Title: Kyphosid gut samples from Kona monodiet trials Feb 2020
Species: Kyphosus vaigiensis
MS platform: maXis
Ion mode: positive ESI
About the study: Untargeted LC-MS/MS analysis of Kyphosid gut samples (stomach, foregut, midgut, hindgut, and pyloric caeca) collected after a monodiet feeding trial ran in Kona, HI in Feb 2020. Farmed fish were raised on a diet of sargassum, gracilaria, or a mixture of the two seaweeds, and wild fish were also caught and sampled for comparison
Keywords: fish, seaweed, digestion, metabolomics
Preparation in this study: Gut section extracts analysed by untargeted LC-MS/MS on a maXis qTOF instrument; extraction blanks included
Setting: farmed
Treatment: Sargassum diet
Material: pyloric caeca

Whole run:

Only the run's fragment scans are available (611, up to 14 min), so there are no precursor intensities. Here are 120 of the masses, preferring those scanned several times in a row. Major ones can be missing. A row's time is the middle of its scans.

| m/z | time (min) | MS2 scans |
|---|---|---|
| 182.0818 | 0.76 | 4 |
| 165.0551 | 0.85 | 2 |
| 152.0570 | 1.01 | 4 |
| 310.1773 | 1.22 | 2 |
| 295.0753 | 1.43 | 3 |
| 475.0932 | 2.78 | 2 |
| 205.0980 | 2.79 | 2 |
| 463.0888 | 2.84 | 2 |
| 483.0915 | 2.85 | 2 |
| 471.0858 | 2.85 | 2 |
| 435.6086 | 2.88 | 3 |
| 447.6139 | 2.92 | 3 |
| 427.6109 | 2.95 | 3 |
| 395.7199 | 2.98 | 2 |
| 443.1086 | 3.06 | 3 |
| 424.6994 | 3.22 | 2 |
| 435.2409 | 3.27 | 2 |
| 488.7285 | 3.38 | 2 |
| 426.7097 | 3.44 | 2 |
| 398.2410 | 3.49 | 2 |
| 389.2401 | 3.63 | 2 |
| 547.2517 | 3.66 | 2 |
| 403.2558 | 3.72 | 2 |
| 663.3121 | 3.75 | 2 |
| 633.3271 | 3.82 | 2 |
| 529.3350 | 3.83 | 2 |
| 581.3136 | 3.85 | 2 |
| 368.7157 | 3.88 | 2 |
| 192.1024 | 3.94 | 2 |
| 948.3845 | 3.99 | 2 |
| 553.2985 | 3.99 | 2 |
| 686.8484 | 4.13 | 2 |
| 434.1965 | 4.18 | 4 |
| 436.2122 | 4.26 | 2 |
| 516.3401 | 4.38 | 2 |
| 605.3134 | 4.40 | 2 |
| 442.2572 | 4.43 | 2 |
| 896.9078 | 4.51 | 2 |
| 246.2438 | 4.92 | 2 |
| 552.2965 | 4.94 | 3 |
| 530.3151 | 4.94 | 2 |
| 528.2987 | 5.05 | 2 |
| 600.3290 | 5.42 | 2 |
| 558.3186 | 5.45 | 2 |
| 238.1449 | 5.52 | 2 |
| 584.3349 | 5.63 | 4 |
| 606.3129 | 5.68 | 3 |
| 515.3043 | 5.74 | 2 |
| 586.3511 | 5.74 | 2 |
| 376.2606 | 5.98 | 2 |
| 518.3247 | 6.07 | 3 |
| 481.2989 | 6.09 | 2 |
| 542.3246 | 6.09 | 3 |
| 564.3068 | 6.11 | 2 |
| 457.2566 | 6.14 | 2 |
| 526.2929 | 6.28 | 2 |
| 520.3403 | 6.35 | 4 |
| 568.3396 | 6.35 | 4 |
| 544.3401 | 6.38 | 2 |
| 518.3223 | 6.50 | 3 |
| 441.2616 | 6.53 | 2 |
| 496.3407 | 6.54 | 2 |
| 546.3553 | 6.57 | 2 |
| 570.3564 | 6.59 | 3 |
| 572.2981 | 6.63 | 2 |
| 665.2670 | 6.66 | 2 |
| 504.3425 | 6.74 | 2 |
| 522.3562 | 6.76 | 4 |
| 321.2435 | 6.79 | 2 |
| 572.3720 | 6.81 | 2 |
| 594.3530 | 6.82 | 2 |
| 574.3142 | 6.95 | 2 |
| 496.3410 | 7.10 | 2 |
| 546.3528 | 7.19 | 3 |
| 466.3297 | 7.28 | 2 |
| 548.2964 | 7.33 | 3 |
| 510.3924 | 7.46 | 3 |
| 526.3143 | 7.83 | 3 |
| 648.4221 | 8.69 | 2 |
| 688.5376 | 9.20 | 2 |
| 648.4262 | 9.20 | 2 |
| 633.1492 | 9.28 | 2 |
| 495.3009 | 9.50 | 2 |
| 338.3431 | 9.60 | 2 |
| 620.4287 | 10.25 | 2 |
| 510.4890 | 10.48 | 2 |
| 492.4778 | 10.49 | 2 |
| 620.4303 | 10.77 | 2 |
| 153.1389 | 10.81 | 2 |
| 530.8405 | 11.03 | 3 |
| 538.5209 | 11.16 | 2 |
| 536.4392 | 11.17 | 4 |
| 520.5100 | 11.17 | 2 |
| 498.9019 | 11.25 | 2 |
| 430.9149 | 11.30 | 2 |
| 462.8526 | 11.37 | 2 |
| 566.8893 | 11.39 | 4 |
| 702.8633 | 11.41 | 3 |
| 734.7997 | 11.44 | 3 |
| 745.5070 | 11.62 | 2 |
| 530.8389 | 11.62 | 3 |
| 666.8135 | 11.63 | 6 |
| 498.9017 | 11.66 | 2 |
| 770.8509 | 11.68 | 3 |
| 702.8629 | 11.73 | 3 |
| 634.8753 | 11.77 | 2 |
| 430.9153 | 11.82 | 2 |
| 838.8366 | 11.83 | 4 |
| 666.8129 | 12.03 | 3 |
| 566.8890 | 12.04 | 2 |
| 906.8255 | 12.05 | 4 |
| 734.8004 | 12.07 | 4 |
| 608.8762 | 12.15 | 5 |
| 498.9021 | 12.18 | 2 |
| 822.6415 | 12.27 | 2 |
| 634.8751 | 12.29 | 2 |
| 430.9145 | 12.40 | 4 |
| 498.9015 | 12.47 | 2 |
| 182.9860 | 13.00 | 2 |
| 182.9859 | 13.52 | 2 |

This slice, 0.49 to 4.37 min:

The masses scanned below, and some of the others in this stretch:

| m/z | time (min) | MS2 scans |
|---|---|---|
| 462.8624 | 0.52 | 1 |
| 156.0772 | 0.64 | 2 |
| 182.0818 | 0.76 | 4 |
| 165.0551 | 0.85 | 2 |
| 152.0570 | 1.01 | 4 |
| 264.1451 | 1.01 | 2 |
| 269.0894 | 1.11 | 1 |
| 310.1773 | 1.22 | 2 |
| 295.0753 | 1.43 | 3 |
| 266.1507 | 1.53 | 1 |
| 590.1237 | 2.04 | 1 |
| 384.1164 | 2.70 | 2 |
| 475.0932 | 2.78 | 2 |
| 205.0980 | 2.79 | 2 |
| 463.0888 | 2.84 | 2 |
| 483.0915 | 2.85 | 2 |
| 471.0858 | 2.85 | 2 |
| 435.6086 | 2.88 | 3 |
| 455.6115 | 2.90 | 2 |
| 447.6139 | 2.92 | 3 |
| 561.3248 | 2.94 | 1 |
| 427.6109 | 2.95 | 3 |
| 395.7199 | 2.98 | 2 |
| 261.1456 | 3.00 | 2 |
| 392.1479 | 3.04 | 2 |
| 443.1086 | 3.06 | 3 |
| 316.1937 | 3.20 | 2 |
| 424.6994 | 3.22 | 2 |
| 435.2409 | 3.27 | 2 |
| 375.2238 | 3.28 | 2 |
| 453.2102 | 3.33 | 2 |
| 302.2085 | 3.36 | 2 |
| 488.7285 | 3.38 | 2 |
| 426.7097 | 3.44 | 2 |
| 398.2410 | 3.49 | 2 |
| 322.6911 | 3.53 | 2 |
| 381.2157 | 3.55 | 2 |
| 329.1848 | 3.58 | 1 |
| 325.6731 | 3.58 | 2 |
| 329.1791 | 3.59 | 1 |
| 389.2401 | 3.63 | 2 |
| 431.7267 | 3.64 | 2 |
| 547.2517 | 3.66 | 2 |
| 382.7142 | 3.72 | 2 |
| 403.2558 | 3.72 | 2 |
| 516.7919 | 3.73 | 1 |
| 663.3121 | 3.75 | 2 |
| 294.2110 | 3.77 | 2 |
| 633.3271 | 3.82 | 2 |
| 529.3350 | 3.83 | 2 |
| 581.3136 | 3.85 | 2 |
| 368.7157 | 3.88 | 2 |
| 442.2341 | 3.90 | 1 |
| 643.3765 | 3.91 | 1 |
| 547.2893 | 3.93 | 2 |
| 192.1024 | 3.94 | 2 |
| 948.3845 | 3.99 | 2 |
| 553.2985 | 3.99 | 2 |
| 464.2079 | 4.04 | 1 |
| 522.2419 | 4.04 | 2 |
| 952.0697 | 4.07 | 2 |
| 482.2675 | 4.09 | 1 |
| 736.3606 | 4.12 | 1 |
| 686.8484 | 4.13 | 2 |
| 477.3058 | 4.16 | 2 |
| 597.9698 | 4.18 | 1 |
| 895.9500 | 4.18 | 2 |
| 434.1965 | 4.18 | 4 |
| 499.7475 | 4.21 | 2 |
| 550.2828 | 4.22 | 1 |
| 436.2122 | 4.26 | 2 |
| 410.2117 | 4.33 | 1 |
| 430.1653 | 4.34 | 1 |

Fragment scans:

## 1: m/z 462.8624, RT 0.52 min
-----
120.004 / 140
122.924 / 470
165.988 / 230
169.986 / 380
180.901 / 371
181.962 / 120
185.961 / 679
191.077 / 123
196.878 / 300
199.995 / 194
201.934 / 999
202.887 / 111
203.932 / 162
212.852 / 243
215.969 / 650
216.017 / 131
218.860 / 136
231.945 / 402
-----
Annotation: Reads as inorganic or metal-containing ion. (p = 0.65)

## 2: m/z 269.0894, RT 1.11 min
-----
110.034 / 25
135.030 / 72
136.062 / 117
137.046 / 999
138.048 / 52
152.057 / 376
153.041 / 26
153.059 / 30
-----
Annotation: Likely Inosine, O=c1nc[nH]c2c1ncn2C1OC(CO)C(O)C1O (C10H12N4O5, [M+H]+). (p = 0.80). Likely class: Purine nucleosides.
Chance of each structure for C10H12N4O5 [M+H]+:
- Inosine, O=c1nc[nH]c2c1ncn2C1OC(CO)C(O)C1O 0.80
- Allopurinol riboside, OCC1OC(n2ncc3c(O)ncnc32)C(O)C1O 0.04
- none of these 0.16
Peak formulas, by exact mass:
- 135.030 = C5H3N4O+ (*n1cnc2c(=O)nc[nH]c21)
- 137.046 = C5H5N4O+ (*n1cnc2c(=O)nc[nH]c21)

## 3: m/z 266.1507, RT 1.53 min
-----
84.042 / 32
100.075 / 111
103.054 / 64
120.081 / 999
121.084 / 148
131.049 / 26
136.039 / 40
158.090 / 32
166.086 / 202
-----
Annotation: Ranked ion formulas (unconfirmed): C13H20N3O3+ 0.86. The first would be C13H19N3O3 as [M+H]+. Assuming C13H20N3O3+: fragment formulas: 166.086 C9H12NO2+, 136.039 C7H6NO2+, 120.081 C8H10N+, 103.054 C8H7+, 100.075 C5H10NO+. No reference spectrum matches.

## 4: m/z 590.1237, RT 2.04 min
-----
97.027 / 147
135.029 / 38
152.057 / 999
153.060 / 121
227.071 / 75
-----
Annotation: C19H25N7O13P+; most likely C19H24N7O13P as [M+H]+. No structure assigned. (p = 0.94).
Chance of each structure for C19H24N7O13P [M+H]+:
- Nc1nc2c(ncn2C2OC(CO)C(OP(=O)(O)OCC3OC(n4ccc(=O)[nH]c4=O)C(O)C3O)C2O)c(=O)[nH]1 0.10
- N=c1nc(O)c2ncn(C3OC(COP(=O)(O)OC4C(O)C(CO)OC4n4ccc(O)nc4=O)C(O)C3O)c2[nH]1 0.06
- Nc1nc2c(ncn2C2OC(COP(=O)(O)OC3C(CO)OC(n4ccc(=O)[nH]c4=O)C3O)C(O)C2O)c(=O)[nH]1 0.05
- Nc1nc2c(ncn2C2OC(COP(=O)(O)OCC3OC(n4ccc(=O)[nH]c4=O)C(O)C3O)C(O)C2O)c(=O)[nH]1 0.04
- none of these 0.75
Peak formulas, by exact mass:
- 97.027 = C3H3N3O+•
- 152.057 = C5H6N5O+
- 227.071 = C14H11O3+

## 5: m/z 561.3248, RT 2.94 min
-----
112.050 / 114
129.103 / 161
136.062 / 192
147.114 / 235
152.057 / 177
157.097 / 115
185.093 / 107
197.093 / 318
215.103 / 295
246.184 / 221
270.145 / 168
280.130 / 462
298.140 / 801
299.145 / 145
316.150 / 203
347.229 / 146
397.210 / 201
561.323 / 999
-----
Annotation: Low-mass fragments fit 129.103 C6H13N2O+, 112.050 C4H6N3O+. Formula: undetermined. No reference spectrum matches.

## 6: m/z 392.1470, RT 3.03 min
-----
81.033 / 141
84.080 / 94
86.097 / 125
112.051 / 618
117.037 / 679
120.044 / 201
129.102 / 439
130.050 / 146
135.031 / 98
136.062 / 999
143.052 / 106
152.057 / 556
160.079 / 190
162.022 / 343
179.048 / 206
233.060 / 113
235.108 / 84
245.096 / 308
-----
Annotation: Low-mass fragments fit 130.050 C5H8NO3+, 86.097 C5H12N+, 84.080 C5H10N+. Formula: undetermined. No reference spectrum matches.

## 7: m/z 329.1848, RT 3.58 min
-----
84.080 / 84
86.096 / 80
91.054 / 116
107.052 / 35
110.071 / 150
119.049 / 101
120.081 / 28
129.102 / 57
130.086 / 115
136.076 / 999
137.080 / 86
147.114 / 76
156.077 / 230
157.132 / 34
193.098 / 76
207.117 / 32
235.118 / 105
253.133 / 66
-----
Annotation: Low-mass fragments fit 136.076 C8H10NO+, 129.102 C6H13N2O+, 110.071 C5H8N3+, 91.054 C7H7+, 86.096 C5H12N+, 84.080 C5H10N+. Commonly read as 136.076 (tyrosine immonium), 110.071 (histidine immonium), though other structures fit. Formula: undetermined. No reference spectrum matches.

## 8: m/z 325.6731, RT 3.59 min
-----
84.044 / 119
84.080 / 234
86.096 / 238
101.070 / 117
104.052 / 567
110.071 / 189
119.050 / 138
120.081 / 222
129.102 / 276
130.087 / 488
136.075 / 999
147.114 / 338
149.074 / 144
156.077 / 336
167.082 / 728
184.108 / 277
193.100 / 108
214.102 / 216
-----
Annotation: Low-mass fragments fit 120.081 C8H10N+, 110.071 C5H8N3+, 86.096 C5H12N+, 84.044 C4H6NO+. Commonly read as 120.081 (phenylalanine immonium), 110.071 (histidine immonium), 86.096 (leucine or isoleucine immonium), though other structures fit. Formula: undetermined. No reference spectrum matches.

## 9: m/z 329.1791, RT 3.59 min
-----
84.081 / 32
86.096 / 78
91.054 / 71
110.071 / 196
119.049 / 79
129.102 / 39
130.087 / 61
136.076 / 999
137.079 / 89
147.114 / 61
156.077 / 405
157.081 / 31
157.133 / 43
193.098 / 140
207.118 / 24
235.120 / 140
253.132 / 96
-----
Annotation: Low-mass fragments fit 130.087 C6H12NO2+, 110.071 C5H8N3+, 91.054 C7H7+, 86.096 C5H12N+. Commonly read as 110.071 (histidine immonium), though other structures fit. Formula: undetermined. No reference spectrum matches.

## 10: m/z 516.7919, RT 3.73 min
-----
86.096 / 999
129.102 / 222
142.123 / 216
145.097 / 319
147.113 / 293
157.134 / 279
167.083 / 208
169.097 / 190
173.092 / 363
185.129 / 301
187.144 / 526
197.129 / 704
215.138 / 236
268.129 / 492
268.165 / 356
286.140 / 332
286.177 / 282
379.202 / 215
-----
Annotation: Low-mass fragments fit 169.097 C8H13N2O2+, 157.134 C8H17N2O+, 147.113 C6H15N2O2+, 145.097 C6H13N2O2+, 142.123 C8H16NO+, 129.102 C6H13N2O+, 86.096 C5H12N+. Commonly read as 86.096 (leucine or isoleucine immonium), though other structures fit. Formula: undetermined. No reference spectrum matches.

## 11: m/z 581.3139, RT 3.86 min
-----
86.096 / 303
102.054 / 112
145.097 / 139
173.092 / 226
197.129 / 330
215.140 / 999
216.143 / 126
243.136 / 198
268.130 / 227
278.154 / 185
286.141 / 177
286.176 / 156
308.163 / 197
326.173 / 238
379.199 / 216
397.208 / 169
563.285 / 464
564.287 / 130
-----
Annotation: Low-mass fragments fit 173.092 C7H13N2O3+, 145.097 C6H13N2O2+, 86.096 C5H12N+. Commonly read as 86.096 (leucine or isoleucine immonium), though other structures fit. Formula: undetermined. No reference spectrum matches.

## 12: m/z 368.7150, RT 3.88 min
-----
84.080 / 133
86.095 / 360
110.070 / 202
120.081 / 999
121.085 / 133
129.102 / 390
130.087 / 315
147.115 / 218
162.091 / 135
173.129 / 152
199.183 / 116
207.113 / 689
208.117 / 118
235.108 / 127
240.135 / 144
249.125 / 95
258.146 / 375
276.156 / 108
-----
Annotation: Low-mass fragments fit 130.087 C6H12NO2+, 120.081 C8H10N+. Commonly read as 120.081 (phenylalanine immonium), though other structures fit. Formula: undetermined. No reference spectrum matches.

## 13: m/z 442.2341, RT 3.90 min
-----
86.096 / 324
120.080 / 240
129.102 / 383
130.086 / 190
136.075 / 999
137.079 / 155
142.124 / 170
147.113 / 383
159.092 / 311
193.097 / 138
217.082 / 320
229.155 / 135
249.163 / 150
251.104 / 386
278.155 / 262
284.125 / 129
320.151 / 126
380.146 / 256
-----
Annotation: Low-mass fragments fit 159.092 C10H11N2+, 147.113 C6H15N2O2+, 130.086 C6H12NO2+, 120.080 C8H10N+, 86.096 C5H12N+. Commonly read as 159.092 (tryptophan immonium), 120.080 (phenylalanine immonium), though other structures fit. Ranked ion formulas (unconfirmed): C24H32N3O5+ 0.42. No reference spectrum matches.

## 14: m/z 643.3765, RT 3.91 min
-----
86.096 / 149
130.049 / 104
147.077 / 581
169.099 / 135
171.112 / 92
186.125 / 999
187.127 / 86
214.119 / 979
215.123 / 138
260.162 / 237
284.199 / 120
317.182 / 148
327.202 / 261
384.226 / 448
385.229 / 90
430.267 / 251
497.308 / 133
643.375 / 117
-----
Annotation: Low-mass fragments fit 130.049 C5H8NO3+, 86.096 C5H12N+. Formula: undetermined. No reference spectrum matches.

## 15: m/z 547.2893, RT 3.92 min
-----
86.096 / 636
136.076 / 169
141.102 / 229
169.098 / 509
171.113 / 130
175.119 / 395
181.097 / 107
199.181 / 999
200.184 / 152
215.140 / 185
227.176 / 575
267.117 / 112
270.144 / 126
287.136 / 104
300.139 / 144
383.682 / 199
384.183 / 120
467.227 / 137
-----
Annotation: Low-mass fragments fit 141.102 C7H13N2O+, 136.076 C8H10NO+, 86.096 C5H12N+. Commonly read as 136.076 (tyrosine immonium), 86.096 (leucine or isoleucine immonium), though other structures fit. Formula: undetermined. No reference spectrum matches.

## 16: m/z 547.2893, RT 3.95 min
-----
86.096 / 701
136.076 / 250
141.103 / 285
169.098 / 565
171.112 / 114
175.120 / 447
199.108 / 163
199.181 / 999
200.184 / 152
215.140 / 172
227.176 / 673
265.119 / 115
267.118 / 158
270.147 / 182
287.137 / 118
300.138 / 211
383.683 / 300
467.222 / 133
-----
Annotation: Low-mass fragments fit 141.103 C7H13N2O+, 136.076 C8H10NO+, 86.096 C5H12N+. Commonly read as 136.076 (tyrosine immonium), 86.096 (leucine or isoleucine immonium), though other structures fit. Formula: undetermined. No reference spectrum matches.

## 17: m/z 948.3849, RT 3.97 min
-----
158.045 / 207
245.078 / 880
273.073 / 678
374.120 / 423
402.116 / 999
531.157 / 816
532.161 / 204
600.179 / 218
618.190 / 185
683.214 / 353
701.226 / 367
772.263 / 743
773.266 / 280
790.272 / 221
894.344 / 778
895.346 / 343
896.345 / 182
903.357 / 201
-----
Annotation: Formula: undetermined. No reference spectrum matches.

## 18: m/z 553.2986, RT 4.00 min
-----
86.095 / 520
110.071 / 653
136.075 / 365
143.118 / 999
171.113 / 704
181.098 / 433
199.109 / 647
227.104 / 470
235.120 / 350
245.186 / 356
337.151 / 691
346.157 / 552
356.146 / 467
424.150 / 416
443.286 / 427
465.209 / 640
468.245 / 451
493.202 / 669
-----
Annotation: Low-mass fragments fit 143.118 C7H15N2O+, 110.071 C5H8N3+. Commonly read as 110.071 (histidine immonium), though other structures fit. Formula: undetermined. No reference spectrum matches.

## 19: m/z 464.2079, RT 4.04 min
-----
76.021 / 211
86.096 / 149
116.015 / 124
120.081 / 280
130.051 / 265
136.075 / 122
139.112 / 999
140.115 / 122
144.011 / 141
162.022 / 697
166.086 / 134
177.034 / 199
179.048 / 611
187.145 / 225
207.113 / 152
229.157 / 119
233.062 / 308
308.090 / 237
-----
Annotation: [M+H]+ of C19H33N3O8S; probably 4-hydroxynonenal glutathione, CCCCCC(O)C(CC=O)SCC(NC(=O)CCC(N)C(=O)O)C(=O)NCC(=O)O or a near isomer. (p = 0.86). Likely class: Carboxylic acids and derivatives.
Peak formulas, by exact mass:
- 76.021 = C2H6NS+
- 86.096 = C5H12N+
- 116.015 = C4H6NOS+
- 120.081 = C8H10N+
- 130.051 = C5H8NO3+
- 136.075 = C8H10NO+
- 139.112 = C9H15O+
- 144.011 = C5H6NO2S+
- 162.022 = C5H8NO3S+
- 166.086 = C9H12NO2+
- 187.145 = C9H19N2O2+
- 207.113 = C11H15N2O2+
- 229.157 = C14H19N3+•
- 233.062 = C11H11N3OS+•
- 308.090 = C10H18N3O6S+

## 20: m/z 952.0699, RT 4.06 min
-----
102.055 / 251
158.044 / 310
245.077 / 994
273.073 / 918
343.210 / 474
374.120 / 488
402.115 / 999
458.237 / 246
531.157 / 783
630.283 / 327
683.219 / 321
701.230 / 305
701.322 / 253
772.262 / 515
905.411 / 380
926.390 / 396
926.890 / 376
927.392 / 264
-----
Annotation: Low-mass fragments fit 102.055 C4H8NO2+. Formula: undetermined. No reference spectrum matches.

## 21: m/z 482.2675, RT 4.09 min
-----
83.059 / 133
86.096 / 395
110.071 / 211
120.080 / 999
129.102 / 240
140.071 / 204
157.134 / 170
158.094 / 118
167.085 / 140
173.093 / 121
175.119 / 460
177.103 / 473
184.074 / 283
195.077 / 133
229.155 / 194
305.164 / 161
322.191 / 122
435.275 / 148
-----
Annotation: Low-mass fragments fit 157.134 C8H17N2O+, 140.071 C7H10NO2+, 129.102 C6H13N2O+, 120.080 C8H10N+, 86.096 C5H12N+. Commonly read as 120.080 (phenylalanine immonium), though other structures fit. Formula: undetermined. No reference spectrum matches.

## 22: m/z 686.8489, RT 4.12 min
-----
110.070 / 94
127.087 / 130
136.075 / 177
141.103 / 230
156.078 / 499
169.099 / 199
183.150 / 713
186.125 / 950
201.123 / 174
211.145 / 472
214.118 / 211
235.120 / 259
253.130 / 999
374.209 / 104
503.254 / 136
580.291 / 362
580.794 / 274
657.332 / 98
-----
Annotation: Low-mass fragments fit 141.103 C7H13N2O+, 127.087 C6H11N2O+. Formula: undetermined. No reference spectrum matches.

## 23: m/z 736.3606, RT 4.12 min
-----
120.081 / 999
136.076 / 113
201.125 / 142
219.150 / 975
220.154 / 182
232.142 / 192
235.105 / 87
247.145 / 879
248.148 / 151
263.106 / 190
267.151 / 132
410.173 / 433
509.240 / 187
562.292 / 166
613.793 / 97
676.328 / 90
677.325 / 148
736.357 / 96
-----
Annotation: Low-mass fragments fit 136.076 C8H10NO+, 120.081 C8H10N+. Commonly read as 120.081 (phenylalanine immonium), though other structures fit. Formula: undetermined. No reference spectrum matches.

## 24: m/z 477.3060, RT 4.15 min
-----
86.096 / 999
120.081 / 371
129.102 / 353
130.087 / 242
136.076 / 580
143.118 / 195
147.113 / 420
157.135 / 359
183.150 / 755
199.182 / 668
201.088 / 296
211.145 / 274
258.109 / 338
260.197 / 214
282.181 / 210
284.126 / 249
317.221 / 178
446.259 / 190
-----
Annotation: Tentative composition C23H42N4NaO5+. Another ion of the same compound would help confirm this. (p = 0.57).
Peak formulas, by exact mass:
- 86.096 = C5H12N+
- 120.081 = C8H10N+
- 129.102 = C6H13N2O+
- 130.087 = C6H12NO2+
- 136.076 = C8H10NO+
- 143.118 = C7H15N2O+
- 147.113 = C6H15N2O2+
- 183.150 = C10H19N2O+
- 201.088 = C11H14NaO2+

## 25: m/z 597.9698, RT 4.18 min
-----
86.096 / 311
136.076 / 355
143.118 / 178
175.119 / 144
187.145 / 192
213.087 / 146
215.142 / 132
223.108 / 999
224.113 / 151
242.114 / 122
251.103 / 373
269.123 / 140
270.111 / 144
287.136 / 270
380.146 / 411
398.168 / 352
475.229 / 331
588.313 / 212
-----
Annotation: Low-mass fragments fit 136.076 C8H10NO+, 86.096 C5H12N+. Commonly read as 136.076 (tyrosine immonium), though other structures fit. Formula: undetermined. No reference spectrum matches.

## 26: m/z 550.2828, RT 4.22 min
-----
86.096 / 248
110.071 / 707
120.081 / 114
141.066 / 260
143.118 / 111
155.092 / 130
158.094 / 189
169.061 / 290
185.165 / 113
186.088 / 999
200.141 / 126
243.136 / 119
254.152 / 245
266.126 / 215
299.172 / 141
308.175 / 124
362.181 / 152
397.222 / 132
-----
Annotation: Low-mass fragments fit 155.092 C6H11N4O+, 143.118 C7H15N2O+, 141.066 C6H9N2O2+, 120.081 C8H10N+, 110.071 C5H8N3+, 86.096 C5H12N+. Commonly read as 110.071 (histidine immonium), though other structures fit. Formula: undetermined. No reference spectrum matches.

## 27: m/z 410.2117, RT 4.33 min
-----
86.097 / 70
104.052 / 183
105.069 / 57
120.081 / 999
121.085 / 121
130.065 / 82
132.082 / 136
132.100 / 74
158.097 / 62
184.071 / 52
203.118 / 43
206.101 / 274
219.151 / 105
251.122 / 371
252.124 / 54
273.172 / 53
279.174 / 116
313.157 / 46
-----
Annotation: [M+H]+ of C20H31N3O4S; a weak lead is Met-Phe-Leu, CSCCC(N)C(=O)NC(Cc1ccccc1)C(=O)NC(CC(C)C)C(=O)O or something close to it. (p = 0.54). Likely class: Polypeptides.
Peak formulas, by exact mass:
- 86.097 = C5H12N+
- 104.052 = C4H10NS+
- 120.081 = C8H10N+
- 130.065 = C9H8N+
- 158.097 = C11H12N+
- 184.071 = C7H10N3O3+
- 203.118 = C12H15N2O+
- 219.151 = C10H23N2OS+
- 251.122 = C13H19N2OS+
- 279.174 = C12H27N2O3S+
- 313.157 = C15H25N2O3S+ loss of C5H7NO

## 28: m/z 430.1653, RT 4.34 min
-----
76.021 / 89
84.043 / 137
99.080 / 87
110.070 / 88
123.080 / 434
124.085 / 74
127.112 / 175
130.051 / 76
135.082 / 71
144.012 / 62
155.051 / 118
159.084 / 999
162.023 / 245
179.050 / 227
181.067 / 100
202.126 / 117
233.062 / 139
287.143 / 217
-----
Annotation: Tentative composition C18H28N3O7S+. (p = 0.80).
Peak formulas, by exact mass:
- 76.021 = C2H6NS+
- 99.080 = C6H11O+
- 123.080 = C8H11O+
- 127.112 = C8H15O+
- 130.051 = C5H8NO3+
- 144.012 = C5H6NO2S+
- 155.051 = C6H9N3S+•
- 159.084 = C8H15OS+
- 179.050 = C8H9N3S+•
- 202.126 = C10H20NOS+
- 233.062 = C13H13O2S+
- 287.143 = C13H23N2O3S+

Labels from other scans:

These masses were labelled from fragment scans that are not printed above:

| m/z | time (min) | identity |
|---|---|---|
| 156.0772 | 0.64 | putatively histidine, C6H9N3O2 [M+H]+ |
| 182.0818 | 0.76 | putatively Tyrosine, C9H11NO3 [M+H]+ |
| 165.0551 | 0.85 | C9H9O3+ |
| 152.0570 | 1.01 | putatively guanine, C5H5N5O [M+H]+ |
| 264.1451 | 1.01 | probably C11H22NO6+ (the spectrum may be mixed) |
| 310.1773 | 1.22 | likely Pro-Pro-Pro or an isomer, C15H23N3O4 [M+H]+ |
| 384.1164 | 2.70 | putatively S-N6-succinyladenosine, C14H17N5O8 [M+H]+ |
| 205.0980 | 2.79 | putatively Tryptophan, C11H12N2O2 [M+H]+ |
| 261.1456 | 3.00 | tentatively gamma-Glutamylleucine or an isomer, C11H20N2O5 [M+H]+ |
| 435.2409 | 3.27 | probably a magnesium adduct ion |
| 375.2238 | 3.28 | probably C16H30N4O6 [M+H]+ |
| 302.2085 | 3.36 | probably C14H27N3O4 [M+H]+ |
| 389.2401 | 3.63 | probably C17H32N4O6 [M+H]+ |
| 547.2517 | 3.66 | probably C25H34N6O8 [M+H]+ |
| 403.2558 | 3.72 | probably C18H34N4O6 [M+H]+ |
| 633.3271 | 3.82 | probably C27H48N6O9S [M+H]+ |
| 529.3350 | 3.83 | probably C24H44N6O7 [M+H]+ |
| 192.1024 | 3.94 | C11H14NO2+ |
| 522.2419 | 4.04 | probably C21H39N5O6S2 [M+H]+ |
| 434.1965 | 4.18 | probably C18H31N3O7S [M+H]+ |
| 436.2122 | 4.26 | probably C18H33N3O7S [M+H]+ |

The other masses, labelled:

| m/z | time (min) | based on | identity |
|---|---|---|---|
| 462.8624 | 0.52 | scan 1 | probably an inorganic or metal-containing ion |
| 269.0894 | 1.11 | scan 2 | likely Inosine, C10H12N4O5 [M+H]+ |
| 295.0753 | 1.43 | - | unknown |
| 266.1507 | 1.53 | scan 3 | unknown |
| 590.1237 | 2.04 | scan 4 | probably C19H24N7O13P [M+H]+ |
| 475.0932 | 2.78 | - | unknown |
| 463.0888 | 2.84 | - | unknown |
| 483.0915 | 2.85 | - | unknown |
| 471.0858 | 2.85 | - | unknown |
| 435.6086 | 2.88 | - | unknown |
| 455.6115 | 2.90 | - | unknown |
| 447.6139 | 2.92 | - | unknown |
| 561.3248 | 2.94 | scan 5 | unknown |
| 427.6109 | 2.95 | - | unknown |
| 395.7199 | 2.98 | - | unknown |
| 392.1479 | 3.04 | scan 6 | unknown |
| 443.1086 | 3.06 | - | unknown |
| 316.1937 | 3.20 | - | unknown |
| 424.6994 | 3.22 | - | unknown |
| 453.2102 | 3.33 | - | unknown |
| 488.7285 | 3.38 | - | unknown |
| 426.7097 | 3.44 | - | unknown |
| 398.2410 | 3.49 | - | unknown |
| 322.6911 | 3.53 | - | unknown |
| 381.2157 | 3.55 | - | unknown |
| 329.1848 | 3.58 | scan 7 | unknown |
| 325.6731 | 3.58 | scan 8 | unknown |
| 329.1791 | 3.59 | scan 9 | unknown |
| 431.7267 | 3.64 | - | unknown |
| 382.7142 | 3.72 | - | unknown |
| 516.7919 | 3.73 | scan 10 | unknown |
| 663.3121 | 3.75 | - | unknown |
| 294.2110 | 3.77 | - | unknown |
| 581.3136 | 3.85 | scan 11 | unknown |
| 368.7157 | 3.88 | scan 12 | unknown |
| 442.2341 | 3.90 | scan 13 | unknown |
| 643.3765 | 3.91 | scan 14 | unknown |
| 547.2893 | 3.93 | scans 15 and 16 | unknown |
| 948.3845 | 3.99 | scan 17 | unknown |
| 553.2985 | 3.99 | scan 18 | unknown |
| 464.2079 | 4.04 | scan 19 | likely 4-hydroxynonenal glutathione or an isomer, C19H33N3O8S [M+H]+ |
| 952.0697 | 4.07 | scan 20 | unknown |
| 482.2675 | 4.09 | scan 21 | unknown |
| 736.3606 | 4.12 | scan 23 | unknown |
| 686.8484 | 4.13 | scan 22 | unknown |
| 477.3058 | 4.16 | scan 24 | tentatively C23H42N4NaO5+ |
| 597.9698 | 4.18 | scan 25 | unknown |
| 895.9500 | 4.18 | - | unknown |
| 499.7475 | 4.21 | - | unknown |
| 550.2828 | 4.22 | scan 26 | unknown |
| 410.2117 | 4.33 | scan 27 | tentatively Met-Phe-Leu or an isomer, C20H31N3O4S [M+H]+ |
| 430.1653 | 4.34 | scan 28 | tentatively C18H28N3O7S+ |